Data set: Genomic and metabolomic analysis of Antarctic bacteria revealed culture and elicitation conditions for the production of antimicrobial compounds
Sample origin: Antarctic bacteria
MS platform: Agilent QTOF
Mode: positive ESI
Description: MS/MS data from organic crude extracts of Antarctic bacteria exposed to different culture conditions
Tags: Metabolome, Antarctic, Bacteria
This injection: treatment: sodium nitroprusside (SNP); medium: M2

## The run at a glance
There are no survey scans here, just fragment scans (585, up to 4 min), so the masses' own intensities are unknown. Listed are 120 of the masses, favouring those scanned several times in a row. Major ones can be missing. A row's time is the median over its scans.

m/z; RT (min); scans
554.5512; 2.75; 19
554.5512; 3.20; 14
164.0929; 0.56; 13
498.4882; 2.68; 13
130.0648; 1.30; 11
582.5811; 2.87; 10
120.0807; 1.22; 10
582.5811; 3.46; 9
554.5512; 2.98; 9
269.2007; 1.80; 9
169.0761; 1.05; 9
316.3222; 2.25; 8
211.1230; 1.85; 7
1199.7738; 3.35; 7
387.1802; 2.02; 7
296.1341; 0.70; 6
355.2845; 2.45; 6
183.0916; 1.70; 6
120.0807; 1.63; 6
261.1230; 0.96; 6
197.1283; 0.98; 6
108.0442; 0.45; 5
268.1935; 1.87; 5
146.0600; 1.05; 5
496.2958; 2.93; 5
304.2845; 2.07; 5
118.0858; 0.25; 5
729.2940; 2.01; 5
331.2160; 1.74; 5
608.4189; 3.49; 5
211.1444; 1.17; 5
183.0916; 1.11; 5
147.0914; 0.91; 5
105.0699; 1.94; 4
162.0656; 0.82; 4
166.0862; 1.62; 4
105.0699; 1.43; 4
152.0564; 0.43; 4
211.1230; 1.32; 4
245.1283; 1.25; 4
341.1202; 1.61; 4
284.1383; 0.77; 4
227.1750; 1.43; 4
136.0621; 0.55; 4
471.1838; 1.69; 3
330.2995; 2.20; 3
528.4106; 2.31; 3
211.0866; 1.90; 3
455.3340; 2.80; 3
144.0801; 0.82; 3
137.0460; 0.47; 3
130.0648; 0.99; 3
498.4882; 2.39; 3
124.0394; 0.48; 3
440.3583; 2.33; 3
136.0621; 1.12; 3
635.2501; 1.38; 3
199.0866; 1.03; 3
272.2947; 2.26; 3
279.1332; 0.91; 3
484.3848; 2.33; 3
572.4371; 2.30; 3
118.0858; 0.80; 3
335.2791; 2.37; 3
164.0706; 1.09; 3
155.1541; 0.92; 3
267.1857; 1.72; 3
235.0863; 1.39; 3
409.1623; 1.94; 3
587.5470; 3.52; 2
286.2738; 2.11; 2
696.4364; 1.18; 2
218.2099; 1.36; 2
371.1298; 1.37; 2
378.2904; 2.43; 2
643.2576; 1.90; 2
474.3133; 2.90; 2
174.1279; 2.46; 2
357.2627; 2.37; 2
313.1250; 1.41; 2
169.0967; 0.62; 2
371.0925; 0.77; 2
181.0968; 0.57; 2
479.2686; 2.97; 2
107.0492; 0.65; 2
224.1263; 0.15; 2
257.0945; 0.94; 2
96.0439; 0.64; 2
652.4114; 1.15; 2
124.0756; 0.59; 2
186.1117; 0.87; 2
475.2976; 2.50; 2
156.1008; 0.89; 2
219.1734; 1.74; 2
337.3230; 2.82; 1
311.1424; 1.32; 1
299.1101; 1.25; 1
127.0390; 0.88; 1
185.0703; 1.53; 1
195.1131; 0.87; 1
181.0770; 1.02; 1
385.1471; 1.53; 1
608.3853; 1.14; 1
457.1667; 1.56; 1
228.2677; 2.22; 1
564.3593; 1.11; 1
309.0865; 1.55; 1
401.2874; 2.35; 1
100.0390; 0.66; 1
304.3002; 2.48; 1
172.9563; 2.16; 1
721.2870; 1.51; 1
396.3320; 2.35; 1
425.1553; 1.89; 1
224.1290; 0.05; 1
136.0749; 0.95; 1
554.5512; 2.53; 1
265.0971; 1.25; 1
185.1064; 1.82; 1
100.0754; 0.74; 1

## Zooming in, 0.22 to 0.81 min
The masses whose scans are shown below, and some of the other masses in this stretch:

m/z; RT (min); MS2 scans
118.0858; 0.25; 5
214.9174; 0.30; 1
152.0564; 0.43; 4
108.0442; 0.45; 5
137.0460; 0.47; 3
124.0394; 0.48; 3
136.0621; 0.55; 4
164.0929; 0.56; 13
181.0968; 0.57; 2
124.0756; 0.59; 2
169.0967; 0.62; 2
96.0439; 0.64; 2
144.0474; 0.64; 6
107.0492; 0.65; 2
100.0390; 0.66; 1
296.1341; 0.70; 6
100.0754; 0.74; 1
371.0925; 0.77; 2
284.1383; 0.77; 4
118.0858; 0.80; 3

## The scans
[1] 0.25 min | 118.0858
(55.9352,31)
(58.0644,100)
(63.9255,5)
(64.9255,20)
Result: Composition C5H12NO2+; not identified further.
Peaks:
  m/z 58.0644 C3H8N+ (C2H4O2 lost)

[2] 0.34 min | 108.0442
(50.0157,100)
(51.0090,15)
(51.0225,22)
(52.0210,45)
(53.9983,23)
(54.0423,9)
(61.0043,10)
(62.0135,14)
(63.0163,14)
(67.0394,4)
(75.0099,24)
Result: C6H6NO+; most likely C6H5NO as [M+H]+. No structure assigned.
Peaks:
  m/z 53.9983 C2NO+ (C4H6 lost)
  m/z 51.0225 C4H3+ (C2H3NO lost)
Structure candidates for C6H5NO [M+H]+, most likely first:
  5-methylidenepyridin-2-one, C=C1C=CC(=O)N=C1 (0.08)
  3-methylidenepyridin-2-one, C=C1C=CC=NC1=O (0.04)
  1,4-benzoquinone imine, N=C1C=CC(=O)C=C1 (0.03)
  none of these (0.85)

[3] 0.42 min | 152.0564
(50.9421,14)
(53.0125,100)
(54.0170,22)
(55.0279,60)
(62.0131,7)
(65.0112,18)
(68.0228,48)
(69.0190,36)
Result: Composition C5H6N5O+; not identified further.
Peaks:
  m/z 55.0279 C2H3N2+ (C3H3N3O lost)
  m/z 53.0125 C2HN2+ (C3H5N3O lost)

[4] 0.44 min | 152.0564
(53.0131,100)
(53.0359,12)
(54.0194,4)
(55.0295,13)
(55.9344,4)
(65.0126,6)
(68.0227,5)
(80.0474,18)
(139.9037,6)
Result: Composition C5H6N5O+; not identified further.
Peaks:
  m/z 65.0126 C3HN2+ (C2H5N3O lost)
  m/z 55.0295 C2H3N2+ (C3H3N3O lost)
  m/z 53.0131 C2HN2+ (C3H5N3O lost)

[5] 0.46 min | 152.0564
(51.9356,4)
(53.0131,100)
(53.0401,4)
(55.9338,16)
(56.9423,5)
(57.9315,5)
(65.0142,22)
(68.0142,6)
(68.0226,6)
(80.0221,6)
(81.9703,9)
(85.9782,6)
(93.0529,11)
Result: Composition C5H6N5O+; not identified further. A better scan would help confirm this.
Peaks:
  m/z 68.0142 C3H2NO+ (C2H4N4 lost)
  m/z 65.0142 C3HN2+ (C2H5N3O lost)
  m/z 53.0131 C2HN2+ (C3H5N3O lost)

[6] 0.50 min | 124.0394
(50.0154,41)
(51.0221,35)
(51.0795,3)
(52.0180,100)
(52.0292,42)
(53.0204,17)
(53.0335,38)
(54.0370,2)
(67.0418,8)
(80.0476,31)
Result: Tentatively nicotinic acid, O=C(O)c1cccnc1 (C6H5NO2, [M+H]+).
Peaks:
  m/z 80.0476 C5H6N+ (CO2 lost)
  m/z 52.0180 C3H2N+ (C3H4O2 lost)
  m/z 51.0221 C4H3+ (C2H3NO2 lost)
Structure candidates for C6H5NO2 [M+H]+, most likely first:
  nicotinic acid, O=C(O)c1cccnc1 (0.62)
  Isonicotinic acid, O=C(O)c1ccncc1 (0.08)
  none of these (0.30)

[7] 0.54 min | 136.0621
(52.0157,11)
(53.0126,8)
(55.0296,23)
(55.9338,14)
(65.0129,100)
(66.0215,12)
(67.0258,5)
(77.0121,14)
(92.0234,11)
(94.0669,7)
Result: Formula C5H5N5, ion [M+H]+. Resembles Adenine (Nc1ncnc2[nH]cnc12) but not peak for peak; possibly an isomer. Compound class: Organoheterocyclic compounds / Imidazopyrimidines.
Peaks:
  m/z 92.0234 C4H2N3+ (CH4N2 lost)
  m/z 77.0121 C4HN2+ (CH5N3 lost)
  m/z 65.0129 C3HN2+ (C2H5N3 lost)
  m/z 55.0296 C2H3N2+ (C3H3N3 lost)
  m/z 53.0126 C2HN2+ (C3H5N3 lost)

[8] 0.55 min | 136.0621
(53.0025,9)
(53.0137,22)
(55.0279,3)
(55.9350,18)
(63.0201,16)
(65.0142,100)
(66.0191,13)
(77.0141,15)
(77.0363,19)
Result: Composition C5H6N5+; not identified further.
Peaks:
  m/z 77.0141 C4HN2+ (CH5N3 lost)
  m/z 65.0142 C3HN2+ (C2H5N3 lost)
  m/z 53.0137 C2HN2+ (C3H5N3 lost)

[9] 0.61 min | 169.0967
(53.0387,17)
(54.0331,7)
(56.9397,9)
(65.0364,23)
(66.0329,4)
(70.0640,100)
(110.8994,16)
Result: C8H13N2O2+; most likely C8H12N2O2 as [M+H]+. No structure assigned.
Peaks:
  m/z 70.0640 C4H8N+ (C4H5NO2 lost)
  m/z 66.0329 C4H4N+
  m/z 54.0331 C3H4N+
  m/z 53.0387 C4H5+

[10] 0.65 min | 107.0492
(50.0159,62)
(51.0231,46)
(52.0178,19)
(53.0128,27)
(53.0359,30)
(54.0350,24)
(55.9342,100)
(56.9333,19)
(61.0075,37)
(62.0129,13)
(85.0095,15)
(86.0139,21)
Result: Composition C7H7O+; not identified further. A better scan would help confirm this. Much of the strong signal is not assigned to this ion.

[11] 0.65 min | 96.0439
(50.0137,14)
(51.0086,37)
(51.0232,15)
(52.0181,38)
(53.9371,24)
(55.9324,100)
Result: Ion formula probably C5H6NO+. Much of the strong signal is not assigned to this ion.

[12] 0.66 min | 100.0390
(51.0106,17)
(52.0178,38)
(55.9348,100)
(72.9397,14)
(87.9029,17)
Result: Ion formula probably C4H6NO2+. Much of the strong signal is not assigned to this ion.

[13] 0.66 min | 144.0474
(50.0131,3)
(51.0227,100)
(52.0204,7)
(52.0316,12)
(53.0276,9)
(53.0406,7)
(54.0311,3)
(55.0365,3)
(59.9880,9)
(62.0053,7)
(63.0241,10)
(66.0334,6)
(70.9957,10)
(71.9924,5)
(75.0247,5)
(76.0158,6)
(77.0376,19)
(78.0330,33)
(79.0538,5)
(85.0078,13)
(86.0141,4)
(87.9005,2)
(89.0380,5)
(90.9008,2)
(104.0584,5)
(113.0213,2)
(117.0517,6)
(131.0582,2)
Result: Ion formula probably C6H10NOS+.
Peaks:
  m/z 79.0538 C6H7+ (H3NOS lost)
  m/z 78.0330 C5H4N+
  m/z 77.0376 C6H5+
  m/z 75.0247 C3H7S+ (C3H3NO lost)
  m/z 70.9957 C3H3S+ (C3H7NO lost)
  m/z 66.0334 C4H4N+ (C2H6OS lost)
  m/z 63.0241 C5H3+
  m/z 62.0053 CH4NS+ (C5H6O lost)
  m/z 51.0227 C4H3+ (C2H7NOS lost)

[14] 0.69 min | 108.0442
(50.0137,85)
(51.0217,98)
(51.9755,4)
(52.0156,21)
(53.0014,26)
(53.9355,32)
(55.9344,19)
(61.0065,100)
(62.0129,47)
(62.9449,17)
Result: Composition C6H6NO+; not identified further. May be an in-source fragment.
Peaks:
  m/z 53.0014 C3HO+ (C3H5N lost)
  m/z 51.0217 C4H3+ (C2H3NO lost)

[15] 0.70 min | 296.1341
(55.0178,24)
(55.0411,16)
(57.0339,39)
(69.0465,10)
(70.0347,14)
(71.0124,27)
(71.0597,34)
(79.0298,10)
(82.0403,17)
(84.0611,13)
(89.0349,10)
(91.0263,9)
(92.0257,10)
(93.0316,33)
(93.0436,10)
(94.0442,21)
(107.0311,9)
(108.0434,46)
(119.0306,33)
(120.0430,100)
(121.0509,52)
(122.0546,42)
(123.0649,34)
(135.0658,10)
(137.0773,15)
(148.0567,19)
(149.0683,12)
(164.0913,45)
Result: C12H17N5O4, seen as [M+H]+; assigned to N6,N6-Dimethyladenosine, CN(C)c1ncnc2c1ncn2C1OC(CO)C(O)C1O. Likely class: Purine nucleosides.
Peaks:
  m/z 121.0509 C5H5N4+
  m/z 120.0430 C7H6NO+
  m/z 108.0434 C6H6NO+
  m/z 93.0436 C5H5N2+
  m/z 89.0349 C2H5N2O2+
  m/z 82.0403 C3H4N3+
  m/z 79.0298 C4H3N2+
  m/z 71.0597 C3H7N2+
  m/z 71.0124 C3H3O2+
  m/z 57.0339 C3H5O+
  m/z 55.0178 C3H3O+
Structure candidates for C12H17N5O4 [M+H]+, most likely first:
  N6,N6-Dimethyladenosine, CN(C)c1ncnc2c1ncn2C1OC(CO)C(O)C1O (1.00)
  none of these (0.00)

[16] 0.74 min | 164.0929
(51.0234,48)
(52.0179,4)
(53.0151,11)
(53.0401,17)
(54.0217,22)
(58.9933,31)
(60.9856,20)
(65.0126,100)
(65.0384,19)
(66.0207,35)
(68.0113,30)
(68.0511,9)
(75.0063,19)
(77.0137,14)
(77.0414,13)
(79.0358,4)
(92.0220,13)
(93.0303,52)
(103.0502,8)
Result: C7H10N5+; most likely C7H9N5 as [M+H]+. No structure assigned.
Peaks:
  m/z 77.0137 C4HN2+ (C3H9N3 lost)
  m/z 65.0126 C3HN2+ (C4H9N3 lost)
  m/z 52.0179 C3H2N+
  m/z 51.0234 C4H3+
Structure candidates for C7H9N5 [M+H]+, most likely first:
  6-dimethylaminopurine, CN(C)c1ncnc2nc[nH]c12 (0.16)
  CN1N=NNN1c1ccccc1 (0.04)
  CN1N=N[N-][NH+]1c1ccccc1 (0.03)
  none of these (0.77)

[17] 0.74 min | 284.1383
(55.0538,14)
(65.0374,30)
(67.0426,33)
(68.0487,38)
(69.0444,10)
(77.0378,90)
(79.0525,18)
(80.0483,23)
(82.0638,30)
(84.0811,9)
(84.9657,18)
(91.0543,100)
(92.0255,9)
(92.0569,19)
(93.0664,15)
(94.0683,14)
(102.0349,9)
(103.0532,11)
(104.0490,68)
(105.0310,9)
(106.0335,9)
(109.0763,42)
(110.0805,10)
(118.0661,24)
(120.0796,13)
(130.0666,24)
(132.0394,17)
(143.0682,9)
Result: C16H18N3O2+; most likely C16H17N3O2 as [M+H]+. No structure assigned.
Peaks:
  m/z 120.0796 C8H10N+
  m/z 118.0661 C8H8N+
  m/z 109.0763 C6H9N2+
  m/z 104.0490 C7H6N+
  m/z 103.0532 C8H7+
  m/z 102.0349 C7H4N+
  m/z 93.0664 C2H9N2O2+
  m/z 91.0543 C7H7+
  m/z 84.0811 C5H10N+
  m/z 82.0638 C5H8N+
  m/z 80.0483 C5H6N+
  m/z 79.0525 C6H7+
  m/z 77.0378 C6H5+
  m/z 68.0487 C4H6N+
  m/z 65.0374 C5H5+
  m/z 55.0538 C4H7+

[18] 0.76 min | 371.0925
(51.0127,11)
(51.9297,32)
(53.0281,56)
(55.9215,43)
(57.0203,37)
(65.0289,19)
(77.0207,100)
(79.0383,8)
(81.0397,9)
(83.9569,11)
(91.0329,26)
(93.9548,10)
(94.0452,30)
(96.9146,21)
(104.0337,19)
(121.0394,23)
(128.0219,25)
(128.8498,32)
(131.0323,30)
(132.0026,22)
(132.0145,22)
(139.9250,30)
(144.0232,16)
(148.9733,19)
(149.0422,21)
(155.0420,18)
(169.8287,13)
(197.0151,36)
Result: By mass alone: 104.0337 C3H6NO3+, 79.0383 C2H7O3+.

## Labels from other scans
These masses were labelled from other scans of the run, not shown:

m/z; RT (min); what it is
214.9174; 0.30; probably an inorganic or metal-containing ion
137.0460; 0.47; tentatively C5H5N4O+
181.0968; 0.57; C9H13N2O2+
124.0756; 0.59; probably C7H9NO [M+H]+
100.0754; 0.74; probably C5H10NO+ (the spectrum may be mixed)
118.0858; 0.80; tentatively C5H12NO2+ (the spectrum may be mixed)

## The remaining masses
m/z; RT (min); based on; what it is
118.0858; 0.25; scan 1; C5H12NO2+
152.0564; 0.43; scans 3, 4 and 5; C5H6N5O+
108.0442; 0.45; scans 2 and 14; probably C6H5NO [M+H]+
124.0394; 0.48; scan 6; tentatively nicotinic acid, C6H5NO2 [M+H]+
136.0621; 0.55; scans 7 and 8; tentatively Adenine or an isomer, C5H5N5 [M+H]+
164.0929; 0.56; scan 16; probably C7H9N5 [M+H]+
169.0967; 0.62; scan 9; probably C8H12N2O2 [M+H]+
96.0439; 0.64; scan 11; tentatively C5H6NO+ (the spectrum may be mixed)
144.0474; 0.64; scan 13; tentatively C6H10NOS+
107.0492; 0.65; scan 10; probably C7H7O+ (the spectrum may be mixed)
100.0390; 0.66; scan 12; tentatively C4H6NO2+ (the spectrum may be mixed)
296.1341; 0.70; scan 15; N6,N6-Dimethyladenosine, C12H17N5O4 [M+H]+
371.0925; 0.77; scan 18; unlabelled
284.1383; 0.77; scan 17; probably C16H17N3O2 [M+H]+